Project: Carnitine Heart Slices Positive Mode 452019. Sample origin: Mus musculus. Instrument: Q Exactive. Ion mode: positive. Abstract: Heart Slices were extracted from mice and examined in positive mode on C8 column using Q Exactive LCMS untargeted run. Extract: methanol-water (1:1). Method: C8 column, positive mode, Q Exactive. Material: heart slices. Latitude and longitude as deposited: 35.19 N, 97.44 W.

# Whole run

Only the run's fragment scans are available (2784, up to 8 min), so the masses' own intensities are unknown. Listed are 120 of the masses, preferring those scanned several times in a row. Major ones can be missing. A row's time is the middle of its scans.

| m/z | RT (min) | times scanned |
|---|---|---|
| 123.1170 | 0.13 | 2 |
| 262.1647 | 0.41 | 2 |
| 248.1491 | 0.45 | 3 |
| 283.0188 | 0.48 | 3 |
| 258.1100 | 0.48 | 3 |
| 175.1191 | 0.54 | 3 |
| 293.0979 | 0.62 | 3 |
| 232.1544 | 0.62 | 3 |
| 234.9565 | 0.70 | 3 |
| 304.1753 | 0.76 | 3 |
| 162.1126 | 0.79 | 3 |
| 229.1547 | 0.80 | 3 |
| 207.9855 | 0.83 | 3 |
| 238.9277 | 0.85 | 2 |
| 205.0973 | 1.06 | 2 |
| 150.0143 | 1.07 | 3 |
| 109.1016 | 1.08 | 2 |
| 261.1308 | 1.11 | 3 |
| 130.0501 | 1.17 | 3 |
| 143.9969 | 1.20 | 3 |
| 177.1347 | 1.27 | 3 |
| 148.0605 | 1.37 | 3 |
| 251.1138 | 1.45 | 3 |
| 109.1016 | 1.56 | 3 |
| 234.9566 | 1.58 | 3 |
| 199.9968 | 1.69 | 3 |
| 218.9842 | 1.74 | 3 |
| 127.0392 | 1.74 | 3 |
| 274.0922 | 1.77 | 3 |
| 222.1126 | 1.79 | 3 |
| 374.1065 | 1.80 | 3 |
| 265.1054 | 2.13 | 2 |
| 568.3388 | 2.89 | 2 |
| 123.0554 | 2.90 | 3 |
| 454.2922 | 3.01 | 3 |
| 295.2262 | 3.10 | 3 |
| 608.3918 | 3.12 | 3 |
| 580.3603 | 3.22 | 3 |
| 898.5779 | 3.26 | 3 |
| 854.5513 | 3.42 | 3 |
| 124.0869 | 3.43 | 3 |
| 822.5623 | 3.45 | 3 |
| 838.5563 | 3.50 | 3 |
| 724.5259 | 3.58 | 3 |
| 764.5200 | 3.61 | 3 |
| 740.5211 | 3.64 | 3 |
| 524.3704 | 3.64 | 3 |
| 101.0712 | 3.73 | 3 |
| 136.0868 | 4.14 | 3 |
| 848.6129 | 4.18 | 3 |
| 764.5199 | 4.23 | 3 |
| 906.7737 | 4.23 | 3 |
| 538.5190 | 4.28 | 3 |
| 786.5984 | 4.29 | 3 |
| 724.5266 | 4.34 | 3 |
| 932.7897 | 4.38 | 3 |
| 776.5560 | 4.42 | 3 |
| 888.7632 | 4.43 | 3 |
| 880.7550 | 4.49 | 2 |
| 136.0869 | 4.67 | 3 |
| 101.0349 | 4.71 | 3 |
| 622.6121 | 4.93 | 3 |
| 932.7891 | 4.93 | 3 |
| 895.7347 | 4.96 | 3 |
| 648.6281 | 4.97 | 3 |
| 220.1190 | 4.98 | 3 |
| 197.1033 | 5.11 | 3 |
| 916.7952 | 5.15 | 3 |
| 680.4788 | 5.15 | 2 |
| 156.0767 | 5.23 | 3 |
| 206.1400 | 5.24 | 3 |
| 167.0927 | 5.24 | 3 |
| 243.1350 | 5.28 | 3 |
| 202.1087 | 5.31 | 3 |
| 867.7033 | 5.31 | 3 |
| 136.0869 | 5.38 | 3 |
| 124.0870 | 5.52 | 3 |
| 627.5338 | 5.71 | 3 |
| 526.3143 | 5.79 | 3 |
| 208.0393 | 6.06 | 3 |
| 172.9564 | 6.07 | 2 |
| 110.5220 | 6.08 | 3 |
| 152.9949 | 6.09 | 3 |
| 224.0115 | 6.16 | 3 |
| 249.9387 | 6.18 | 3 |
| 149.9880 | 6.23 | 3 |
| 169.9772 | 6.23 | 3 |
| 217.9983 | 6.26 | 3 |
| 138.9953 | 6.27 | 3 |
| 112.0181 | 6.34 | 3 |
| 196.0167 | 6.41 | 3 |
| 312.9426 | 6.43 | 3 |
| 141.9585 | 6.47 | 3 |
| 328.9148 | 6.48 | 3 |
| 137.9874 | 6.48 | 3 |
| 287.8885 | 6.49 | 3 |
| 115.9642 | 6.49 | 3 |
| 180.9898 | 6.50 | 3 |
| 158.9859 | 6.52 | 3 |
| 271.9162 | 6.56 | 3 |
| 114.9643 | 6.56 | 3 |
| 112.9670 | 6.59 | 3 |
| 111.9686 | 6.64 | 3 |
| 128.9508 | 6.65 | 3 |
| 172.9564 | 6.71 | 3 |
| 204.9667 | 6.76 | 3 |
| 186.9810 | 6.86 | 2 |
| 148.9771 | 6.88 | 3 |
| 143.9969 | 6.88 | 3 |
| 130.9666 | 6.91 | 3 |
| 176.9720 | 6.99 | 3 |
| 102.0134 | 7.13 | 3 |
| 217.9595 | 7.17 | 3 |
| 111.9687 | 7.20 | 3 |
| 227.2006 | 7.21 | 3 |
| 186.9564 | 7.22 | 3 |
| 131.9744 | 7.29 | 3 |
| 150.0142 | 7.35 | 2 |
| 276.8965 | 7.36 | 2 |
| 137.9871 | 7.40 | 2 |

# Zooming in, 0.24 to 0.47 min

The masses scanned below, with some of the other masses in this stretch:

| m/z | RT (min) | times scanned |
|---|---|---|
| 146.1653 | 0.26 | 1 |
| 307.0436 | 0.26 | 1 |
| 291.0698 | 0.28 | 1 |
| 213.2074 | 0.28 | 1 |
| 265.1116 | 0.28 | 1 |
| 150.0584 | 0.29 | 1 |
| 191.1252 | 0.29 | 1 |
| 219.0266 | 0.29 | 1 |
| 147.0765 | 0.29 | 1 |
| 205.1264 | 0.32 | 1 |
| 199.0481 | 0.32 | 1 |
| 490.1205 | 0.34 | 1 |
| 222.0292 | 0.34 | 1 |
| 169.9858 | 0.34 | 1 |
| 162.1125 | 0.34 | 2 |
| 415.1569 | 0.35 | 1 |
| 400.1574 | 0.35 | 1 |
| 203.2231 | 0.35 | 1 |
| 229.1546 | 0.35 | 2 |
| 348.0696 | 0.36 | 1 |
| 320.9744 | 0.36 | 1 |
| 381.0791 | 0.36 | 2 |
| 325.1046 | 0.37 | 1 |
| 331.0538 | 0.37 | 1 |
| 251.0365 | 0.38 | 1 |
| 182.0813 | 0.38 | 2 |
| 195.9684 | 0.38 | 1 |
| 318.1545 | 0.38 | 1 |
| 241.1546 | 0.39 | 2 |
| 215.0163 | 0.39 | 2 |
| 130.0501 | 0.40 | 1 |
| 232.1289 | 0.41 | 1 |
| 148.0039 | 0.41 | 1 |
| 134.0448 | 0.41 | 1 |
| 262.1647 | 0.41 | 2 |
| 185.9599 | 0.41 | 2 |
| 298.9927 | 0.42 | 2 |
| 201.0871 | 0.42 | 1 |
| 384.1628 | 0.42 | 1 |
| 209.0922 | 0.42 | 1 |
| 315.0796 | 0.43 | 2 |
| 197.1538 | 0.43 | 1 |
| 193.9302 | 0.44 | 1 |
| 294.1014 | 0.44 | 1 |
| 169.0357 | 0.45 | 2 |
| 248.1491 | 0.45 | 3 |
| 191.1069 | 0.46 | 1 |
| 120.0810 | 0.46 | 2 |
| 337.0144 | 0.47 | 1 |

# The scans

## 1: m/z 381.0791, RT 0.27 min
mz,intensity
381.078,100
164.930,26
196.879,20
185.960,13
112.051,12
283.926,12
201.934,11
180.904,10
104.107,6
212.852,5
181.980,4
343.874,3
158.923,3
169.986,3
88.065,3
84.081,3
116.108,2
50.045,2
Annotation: Likely inorganic or metal-containing ion. Estimated probability 0.80.

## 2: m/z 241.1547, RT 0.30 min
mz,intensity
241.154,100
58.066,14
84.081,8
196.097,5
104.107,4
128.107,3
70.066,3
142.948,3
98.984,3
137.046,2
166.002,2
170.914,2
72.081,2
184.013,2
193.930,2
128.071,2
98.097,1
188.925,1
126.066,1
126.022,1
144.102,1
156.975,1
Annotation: Ion formula probably C12H21N2O3+. A better scan would help confirm this. Estimated probability 0.82.
Annotated peaks: m/z 58.066 C3H8N+ (C9H13NO3 lost); m/z 70.066 C4H8N+ (C8H13NO3 lost); m/z 72.081 C4H10N+ (C8H11NO3 lost); m/z 84.081 C5H10N+ (C7H11NO3 lost); m/z 98.097 C6H12N+ (C6H9NO3 lost); m/z 104.107 C5H14NO+ (C7H7NO2 lost); m/z 128.071 C6H10NO2+ (C6H11NO lost); m/z 128.107 C7H14NO+ (C5H7NO2 lost); m/z 144.102 C7H14NO2+ (C5H7NO lost); m/z 196.097 C10H14NO3+ (C2H7N lost); m/z 241.154 C12H21N2O3+ precursor

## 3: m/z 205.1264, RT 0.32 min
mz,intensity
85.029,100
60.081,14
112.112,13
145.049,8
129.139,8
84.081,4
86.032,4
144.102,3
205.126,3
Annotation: [M]+ of C9H18NO4; a weak lead is Acetylcarnitine, CC(=O)OC(CC(=O)O)C[N+](C)(C)C or something close to it. What was isolated is the M+1 isotope of that ion. Estimated probability 0.65.

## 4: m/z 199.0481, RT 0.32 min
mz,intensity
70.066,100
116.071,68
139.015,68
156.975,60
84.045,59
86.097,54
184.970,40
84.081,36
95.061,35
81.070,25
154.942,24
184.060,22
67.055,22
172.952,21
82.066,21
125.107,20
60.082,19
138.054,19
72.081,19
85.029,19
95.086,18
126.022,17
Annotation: Low-mass fragments fit 116.071 C5H10NO2+, 95.061 C5H7N2+, 84.045 C4H6NO+, 67.055 C5H7+, 60.082 C3H10N+. Possible markers: 84.045 (glutamate or glutamine fragment).

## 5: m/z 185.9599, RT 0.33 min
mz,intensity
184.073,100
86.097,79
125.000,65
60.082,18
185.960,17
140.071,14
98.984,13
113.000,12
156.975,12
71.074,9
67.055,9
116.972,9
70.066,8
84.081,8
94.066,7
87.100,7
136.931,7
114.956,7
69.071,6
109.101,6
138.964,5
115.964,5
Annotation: Likely inorganic or metal-containing ion. A better scan would help confirm this. Estimated probability 0.78.

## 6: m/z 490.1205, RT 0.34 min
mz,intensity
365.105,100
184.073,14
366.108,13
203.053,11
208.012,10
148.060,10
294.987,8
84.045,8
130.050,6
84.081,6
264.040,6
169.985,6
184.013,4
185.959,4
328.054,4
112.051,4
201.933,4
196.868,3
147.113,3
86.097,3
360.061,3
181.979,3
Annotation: Ranked ion formulas (unconfirmed): C18H25N3O11P+, score 0.14. Low-mass fragments fit 130.050 C5H8NO3+, 84.081 C5H10N+, 84.045 C4H6NO+.

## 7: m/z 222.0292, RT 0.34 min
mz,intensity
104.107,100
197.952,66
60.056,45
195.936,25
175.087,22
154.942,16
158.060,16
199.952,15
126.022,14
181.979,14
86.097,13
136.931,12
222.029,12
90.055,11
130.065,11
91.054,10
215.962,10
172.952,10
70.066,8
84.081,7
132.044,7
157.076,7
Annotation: Ion formula probably C5H14KNO4P+. A better scan would help confirm this. Some main peaks are unassigned, so the spectrum may be mixed.

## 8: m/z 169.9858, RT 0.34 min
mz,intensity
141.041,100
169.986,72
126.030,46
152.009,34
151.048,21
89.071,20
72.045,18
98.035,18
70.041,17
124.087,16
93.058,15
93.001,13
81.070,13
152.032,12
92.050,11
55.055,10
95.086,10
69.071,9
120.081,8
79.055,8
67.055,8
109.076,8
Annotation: No confident match or formula.

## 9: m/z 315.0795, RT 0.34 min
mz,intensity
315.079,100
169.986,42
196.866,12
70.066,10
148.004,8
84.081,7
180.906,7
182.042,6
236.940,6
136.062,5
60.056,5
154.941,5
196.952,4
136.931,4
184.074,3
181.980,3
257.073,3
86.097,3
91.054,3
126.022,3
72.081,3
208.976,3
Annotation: [M+Na]+ of C10H16N2O8; best candidate, uncertain: EDTA, O=C(O)CN(CCN(CC(=O)O)CC(=O)O)CC(=O)O. Estimated probability 0.70.
Annotated peaks: m/z 70.066 C4H8N+; m/z 72.081 C4H10N+; m/z 84.081 C5H10N+; m/z 86.097 C5H12N+; m/z 91.054 C7H7+; m/z 182.042 C6H9NNaO4+ (C4H7NO4 lost); m/z 315.079 C10H16N2NaO8+ precursor
Candidates for C10H16N2O8 [M+Na]+, with the chance of each: EDTA, O=C(O)CN(CCN(CC(=O)O)CC(=O)O)CC(=O)O: 0.70; O=CC(O)N(CCN(CC(=O)O)CC(=O)O)CC(=O)O: 0.03; not listed: 0.27

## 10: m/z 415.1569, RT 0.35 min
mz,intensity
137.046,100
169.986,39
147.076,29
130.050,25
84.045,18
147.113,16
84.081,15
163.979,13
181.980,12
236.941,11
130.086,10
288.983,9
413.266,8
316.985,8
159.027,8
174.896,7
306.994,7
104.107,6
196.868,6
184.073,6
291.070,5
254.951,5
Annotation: Ranked ion formulas (unconfirmed): C15H23N6O8+, score 0.08. Low-mass fragments fit 147.113 C6H15N2O2+, 147.076 C5H11N2O3+, 130.050 C5H8NO3+, 104.107 C5H14NO+, 84.081 C5H10N+, 84.045 C4H6NO+. Possible markers: 84.081 (lysine or pipecolate immonium), 84.045 (glutamate or glutamine fragment).

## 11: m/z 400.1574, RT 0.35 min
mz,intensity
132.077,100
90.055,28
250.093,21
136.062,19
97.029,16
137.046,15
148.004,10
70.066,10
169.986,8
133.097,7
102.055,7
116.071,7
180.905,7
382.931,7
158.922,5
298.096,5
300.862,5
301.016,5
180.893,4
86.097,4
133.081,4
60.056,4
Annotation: Low-mass fragments fit 133.097 C5H13N2O2+, 116.071 C5H10NO2+, 102.055 C4H8NO2+, 97.029 C5H5O2+, 90.055 C3H8NO2+, 70.066 C4H8N+.

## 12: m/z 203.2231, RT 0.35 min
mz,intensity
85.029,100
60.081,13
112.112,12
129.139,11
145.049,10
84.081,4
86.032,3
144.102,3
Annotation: Ion formula C10H27N4+; adduct and structure open. Some main peaks are unassigned, so the spectrum may be mixed.

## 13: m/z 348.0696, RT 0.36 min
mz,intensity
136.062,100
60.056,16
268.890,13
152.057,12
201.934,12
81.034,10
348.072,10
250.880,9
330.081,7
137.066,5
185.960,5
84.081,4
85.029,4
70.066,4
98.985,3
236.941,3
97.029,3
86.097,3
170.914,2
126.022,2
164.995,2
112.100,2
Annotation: [M+H]+ of C10H14N5O7P; best candidate, uncertain: adenosine 5'-monophosphate, Nc1ncnc2c1ncn2C1OC(COP(=O)(O)O)C(O)C1O. Estimated probability 0.61. Class: Purine nucleotides.
Annotated peaks: m/z 81.034 C5H5O+; m/z 84.081 C5H10N+; m/z 85.029 C4H5O2+; m/z 348.072 C10H15N5O7P+ precursor
Candidates for C10H14N5O7P [M+H]+, with the chance of each: adenosine 5'-monophosphate, Nc1ncnc2c1ncn2C1OC(COP(=O)(O)O)C(O)C1O: 0.61; 2'-Adenylic acid, Nc1ncnc2c1ncn2C1OC(CO)C(O)C1OP(=O)(O)O: 0.06; 3'-AMP, Nc1ncnc2c1ncn2C1OC(CO)C(OP(=O)(O)O)C1O: 0.05; not listed: 0.28

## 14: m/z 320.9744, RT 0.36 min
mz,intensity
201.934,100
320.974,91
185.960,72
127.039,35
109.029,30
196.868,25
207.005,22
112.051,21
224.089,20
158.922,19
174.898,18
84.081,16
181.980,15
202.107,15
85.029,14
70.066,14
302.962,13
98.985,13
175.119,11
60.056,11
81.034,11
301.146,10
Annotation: Mass differences fit C6H10O5 to 158.922. Low-mass fragments fit 85.029 C4H5O2+, 84.081 C5H10N+, 81.034 C5H5O+, 70.066 C4H8N+. Possible markers: 84.081 (lysine or pipecolate immonium).

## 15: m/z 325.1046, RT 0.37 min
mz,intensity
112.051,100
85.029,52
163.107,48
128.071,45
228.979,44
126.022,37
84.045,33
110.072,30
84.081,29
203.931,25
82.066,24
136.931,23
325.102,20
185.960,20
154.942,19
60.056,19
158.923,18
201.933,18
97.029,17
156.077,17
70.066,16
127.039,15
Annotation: Low-mass fragments fit 163.107 C6H15N2O3+, 156.077 C6H10N3O2+, 127.039 C6H7O3+, 112.051 C4H6N3O+, 110.072 C5H8N3+, 97.029 C5H5O2+, 85.029 C4H5O2+, 84.081 C5H10N+, 84.045 C4H6NO+, 82.066 C5H8N+, 70.066 C4H8N+. Possible markers: 110.072 (histidine immonium), 84.081 (lysine or pipecolate immonium), 84.045 (glutamate or glutamine fragment).

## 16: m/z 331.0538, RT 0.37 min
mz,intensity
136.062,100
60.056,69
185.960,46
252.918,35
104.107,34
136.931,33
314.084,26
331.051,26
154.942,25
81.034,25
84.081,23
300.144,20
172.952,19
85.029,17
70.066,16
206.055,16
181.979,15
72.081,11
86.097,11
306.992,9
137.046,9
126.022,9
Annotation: Appears at about the same time as scan 9, and the two masses fit one molecule, C10H16N2O8, as [M+Na]+ there and [M+K]+ here. Without that clue: Low-mass fragments fit 104.107 C5H14NO+, 86.097 C5H12N+, 85.029 C4H5O2+, 84.081 C5H10N+, 81.034 C5H5O+, 72.081 C4H10N+, 70.066 C4H8N+. Possible markers: 104.107 (choline), 84.081 (lysine or pipecolate immonium), 70.066 (proline immonium).

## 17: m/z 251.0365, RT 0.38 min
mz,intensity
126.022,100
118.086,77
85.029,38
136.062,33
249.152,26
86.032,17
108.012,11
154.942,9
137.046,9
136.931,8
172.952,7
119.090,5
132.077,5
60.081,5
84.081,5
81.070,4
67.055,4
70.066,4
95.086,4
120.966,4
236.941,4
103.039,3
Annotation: [2M+H]+ of C2H7NO3S; best candidate, uncertain: Taurine, NCCS(=O)(=O)O. This ion alone may not settle the call. Estimated probability 0.65.
Annotated peaks: m/z 60.081 C3H10N+ (CH5NO6S2 lost); m/z 85.029 C4H5O2+; m/z 108.012 C2H6NO2S+; m/z 126.022 C2H8NO3S+ (C2H7NO3S lost); m/z 136.062 C4H10NO4+; m/z 137.046 C4H9O5+

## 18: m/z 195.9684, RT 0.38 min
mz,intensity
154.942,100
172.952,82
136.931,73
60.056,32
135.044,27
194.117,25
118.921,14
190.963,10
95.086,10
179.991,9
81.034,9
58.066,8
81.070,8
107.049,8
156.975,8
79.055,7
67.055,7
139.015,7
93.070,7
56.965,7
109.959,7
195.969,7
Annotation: Likely metal adduct ion. Estimated probability 0.55.

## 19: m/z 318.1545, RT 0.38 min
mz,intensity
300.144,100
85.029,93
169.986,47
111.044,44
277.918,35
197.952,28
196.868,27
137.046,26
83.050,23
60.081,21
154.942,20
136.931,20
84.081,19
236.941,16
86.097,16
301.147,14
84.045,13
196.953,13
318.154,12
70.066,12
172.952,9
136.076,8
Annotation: A weak lead: CAR 7:2;O3, C14H23NO7, [M+H]+. Estimated probability 0.50.
Annotated peaks: m/z 60.081 C3H10N+; m/z 70.066 C4H8N+; m/z 83.050 C5H7O+; m/z 84.045 C4H6NO+; m/z 84.081 C5H10N+; m/z 85.029 C4H5O2+; m/z 86.097 C5H12N+; m/z 111.044 C6H7O2+; m/z 136.076 C8H10NO+ (C6H14O6 lost); m/z 137.046 C4H9O5+ (C10H15NO2 lost); m/z 300.144 C14H22NO6+ (H2O lost); m/z 318.154 C14H24NO7+ precursor

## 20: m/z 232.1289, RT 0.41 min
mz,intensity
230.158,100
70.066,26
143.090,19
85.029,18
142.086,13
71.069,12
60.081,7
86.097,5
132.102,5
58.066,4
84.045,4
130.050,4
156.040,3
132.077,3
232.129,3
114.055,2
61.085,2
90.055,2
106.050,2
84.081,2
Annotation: Ion formula probably C9H18N3O4+. This spectrum alone may not be enough to confirm it.

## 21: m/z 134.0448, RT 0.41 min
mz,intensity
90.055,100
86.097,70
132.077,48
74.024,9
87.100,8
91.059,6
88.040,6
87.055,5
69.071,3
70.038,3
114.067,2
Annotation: Ion C4H8NO4+, likely [M+H]+ of C4H7NO4; structure open. Some main peaks are unassigned, so the spectrum may be mixed.

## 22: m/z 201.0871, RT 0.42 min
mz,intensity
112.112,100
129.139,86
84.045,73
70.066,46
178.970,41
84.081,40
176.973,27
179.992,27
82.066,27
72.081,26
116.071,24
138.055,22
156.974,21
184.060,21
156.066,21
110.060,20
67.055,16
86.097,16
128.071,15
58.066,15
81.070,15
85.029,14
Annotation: Ion formula probably C8H13N2O4+. This spectrum alone may not be enough to confirm it. Estimated probability 0.72.
Annotated peaks: m/z 58.066 C3H8N+ (C5H5NO4 lost); m/z 67.055 C5H7+ (C3H6N2O4 lost); m/z 70.066 C4H8N+ (C4H5NO4 lost); m/z 72.081 C4H10N+ (C4H3NO4 lost); m/z 81.070 C6H9+ (C2H4N2O4 lost); m/z 82.066 C5H8N+ (C3H5NO4 lost); m/z 84.045 C4H6NO+ (C4H7NO3 lost); m/z 84.081 C5H10N+ (C3H3NO4 lost); m/z 85.029 C4H5O2+ (C4H8N2O2 lost); m/z 86.097 C5H12N+ (C3HNO4 lost); m/z 110.060 C6H8NO+ (C2H5NO3 lost); m/z 116.071 C5H10NO2+ (C3H3NO2 lost); m/z 128.071 C6H10NO2+ (C2H3NO2 lost); m/z 138.055 C7H8NO2+ (CH5NO2 lost); m/z 156.066 C7H10NO3+ (CH3NO lost); m/z 184.060 C8H10NO4+ (NH3 lost)

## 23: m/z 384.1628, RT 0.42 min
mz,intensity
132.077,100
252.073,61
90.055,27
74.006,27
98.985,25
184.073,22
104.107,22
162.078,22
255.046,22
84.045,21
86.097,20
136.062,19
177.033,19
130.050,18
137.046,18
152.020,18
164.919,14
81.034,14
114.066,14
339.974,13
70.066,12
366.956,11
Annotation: Low-mass fragments fit 130.050 C5H8NO3+, 114.066 C4H8N3O+, 104.107 C5H14NO+, 90.055 C3H8NO2+, 86.097 C5H12N+, 84.045 C4H6NO+, 81.034 C5H5O+, 70.066 C4H8N+. Possible markers: 104.107 (choline), 84.045 (glutamate or glutamine fragment).

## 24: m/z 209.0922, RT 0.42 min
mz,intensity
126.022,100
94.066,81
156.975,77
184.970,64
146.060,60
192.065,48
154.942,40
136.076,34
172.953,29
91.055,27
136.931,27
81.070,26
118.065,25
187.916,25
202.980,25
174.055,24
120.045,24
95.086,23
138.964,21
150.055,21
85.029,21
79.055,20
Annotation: [M+H]+ of C10H12N2O3, probably Kynurenine, Nc1ccccc1C(=O)CC(N)C(=O)O. Estimated probability 0.84. Class: Organooxygen compounds.
Annotated peaks: m/z 79.055 C6H7+ (C4H6N2O3 lost); m/z 81.070 C6H9+ (C4H4N2O3 lost); m/z 85.029 C4H5O2+ (C6H8N2O lost); m/z 91.055 C7H7+ (C3H6N2O3 lost); m/z 94.066 C6H8N+ (piece *c1ccccc1N); m/z 95.086 C7H11+ (C3H2N2O3 lost); m/z 118.065 C8H8N+ (C2H5NO3 lost); m/z 120.045 C7H6NO+ (piece *C(=O)c1ccccc1N); m/z 136.076 C8H10NO+ (piece *CC(=O)c1ccccc1N); m/z 146.060 C9H8NO+ (CH5NO2 lost); m/z 150.055 C8H8NO2+ (C2H5NO lost); m/z 174.055 C10H8NO2+ (H2O + NH3 lost); m/z 192.065 C10H10NO3+ (NH3 lost)
Candidates for C10H12N2O3 [M+H]+, with the chance of each: Kynurenine, Nc1ccccc1C(=O)CC(N)C(=O)O: 0.84; not listed: 0.16

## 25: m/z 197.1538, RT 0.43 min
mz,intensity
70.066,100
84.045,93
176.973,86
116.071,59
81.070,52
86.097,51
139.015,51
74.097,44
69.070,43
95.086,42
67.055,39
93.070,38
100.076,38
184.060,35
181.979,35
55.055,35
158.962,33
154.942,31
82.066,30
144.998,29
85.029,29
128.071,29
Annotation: Low-mass fragments fit 95.086 C7H11+, 93.070 C7H9+, 85.029 C4H5O2+, 81.070 C6H9+, 74.097 C4H12N+, 69.070 C5H9+, 67.055 C5H7+, 55.055 C4H7+.

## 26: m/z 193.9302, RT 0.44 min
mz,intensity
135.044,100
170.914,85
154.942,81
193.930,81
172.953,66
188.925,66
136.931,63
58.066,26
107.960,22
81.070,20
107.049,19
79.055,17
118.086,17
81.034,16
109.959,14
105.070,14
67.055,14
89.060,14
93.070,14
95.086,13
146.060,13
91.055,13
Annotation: Reads as iron adduct ion (FeC3H5NO3Cl+). A better scan would help confirm this. Estimated probability 0.80.

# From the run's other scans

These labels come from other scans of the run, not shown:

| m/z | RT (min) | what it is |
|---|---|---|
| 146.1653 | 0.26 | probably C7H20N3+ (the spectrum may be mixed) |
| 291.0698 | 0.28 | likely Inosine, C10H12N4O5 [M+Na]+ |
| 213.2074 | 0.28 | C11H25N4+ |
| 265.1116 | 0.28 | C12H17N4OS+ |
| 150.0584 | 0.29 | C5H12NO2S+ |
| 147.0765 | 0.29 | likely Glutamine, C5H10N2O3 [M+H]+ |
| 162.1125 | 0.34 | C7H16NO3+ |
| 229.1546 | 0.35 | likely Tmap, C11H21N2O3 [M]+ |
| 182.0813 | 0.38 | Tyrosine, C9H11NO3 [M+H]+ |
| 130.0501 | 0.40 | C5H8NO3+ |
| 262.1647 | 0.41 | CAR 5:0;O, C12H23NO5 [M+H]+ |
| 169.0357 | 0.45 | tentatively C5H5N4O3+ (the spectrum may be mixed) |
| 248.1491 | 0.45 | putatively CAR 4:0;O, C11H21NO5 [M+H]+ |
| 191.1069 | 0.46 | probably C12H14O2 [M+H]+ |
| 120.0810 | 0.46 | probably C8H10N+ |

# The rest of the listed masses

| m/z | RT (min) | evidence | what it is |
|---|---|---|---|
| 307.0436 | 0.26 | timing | probably [M+K]+ of the molecule that gives 291.0698 (likely Inosine) |
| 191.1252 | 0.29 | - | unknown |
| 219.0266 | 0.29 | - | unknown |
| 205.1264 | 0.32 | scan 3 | perhaps an isotope peak of C9H18NO4+ |
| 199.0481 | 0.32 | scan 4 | unknown |
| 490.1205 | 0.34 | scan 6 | unknown |
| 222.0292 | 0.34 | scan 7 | tentatively C5H14KNO4P+ (the spectrum may be mixed) |
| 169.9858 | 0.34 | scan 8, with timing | probably [M+2Na-H]+ of the molecule that gives 251.0365 (tentatively Taurine) |
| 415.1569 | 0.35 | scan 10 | unknown |
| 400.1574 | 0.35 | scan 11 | unknown |
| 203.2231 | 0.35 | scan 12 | probably C10H27N4+ (the spectrum may be mixed) |
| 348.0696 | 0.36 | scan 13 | tentatively adenosine 5'-monophosphate, C10H14N5O7P [M+H]+ |
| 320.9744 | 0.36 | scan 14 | unknown |
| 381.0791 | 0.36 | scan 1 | probably an inorganic or metal-containing ion |
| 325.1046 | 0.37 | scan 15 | unknown |
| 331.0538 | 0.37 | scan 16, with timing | probably [M+K]+ of the molecule that gives 315.0796 (tentatively EDTA), usually a lab contaminant |
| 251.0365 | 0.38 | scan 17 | tentatively Taurine, C2H7NO3S [2M+H]+ |
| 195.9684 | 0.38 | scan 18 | probably a metal adduct ion |
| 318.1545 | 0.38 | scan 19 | tentatively CAR 7:2;O3, C14H23NO7 [M+H]+ |
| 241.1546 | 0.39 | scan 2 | tentatively C12H21N2O3+ |
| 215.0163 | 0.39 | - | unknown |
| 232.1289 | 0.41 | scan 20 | tentatively C9H18N3O4+ |
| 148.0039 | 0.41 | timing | probably [M+Na]+ of the molecule that gives 251.0365 (tentatively Taurine) |
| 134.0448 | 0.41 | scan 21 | probably C4H7NO4 [M+H]+ (the spectrum may be mixed) |
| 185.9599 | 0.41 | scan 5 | probably an inorganic or metal-containing ion |
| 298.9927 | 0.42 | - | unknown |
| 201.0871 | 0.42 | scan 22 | tentatively C8H13N2O4+ |
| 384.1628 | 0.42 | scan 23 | unknown |
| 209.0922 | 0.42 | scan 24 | likely Kynurenine, C10H12N2O3 [M+H]+ |
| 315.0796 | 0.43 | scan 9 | tentatively EDTA, C10H16N2O8 [M+Na]+, usually a lab contaminant |
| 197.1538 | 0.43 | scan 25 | unknown |
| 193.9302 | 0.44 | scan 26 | probably an iron adduct ion |
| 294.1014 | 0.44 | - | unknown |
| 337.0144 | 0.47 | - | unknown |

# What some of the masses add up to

- At 0.28 min, 2 masses probably come from one molecule, likely Inosine (C10H12N4O5): 291.0698 [M+Na]+ and 307.0436 [M+K]+.
- At 0.38 min, 3 masses probably come from one molecule, tentatively Taurine (C2H7NO3S): 251.0365 [2M+H]+, 148.0039 [M+Na]+ and 169.9858 [M+2Na-H]+.
- At 0.43 min, 2 masses probably come from one molecule, tentatively EDTA (C10H16N2O8), usually a lab contaminant: 315.0796 [M+Na]+ and 331.0538 [M+K]+.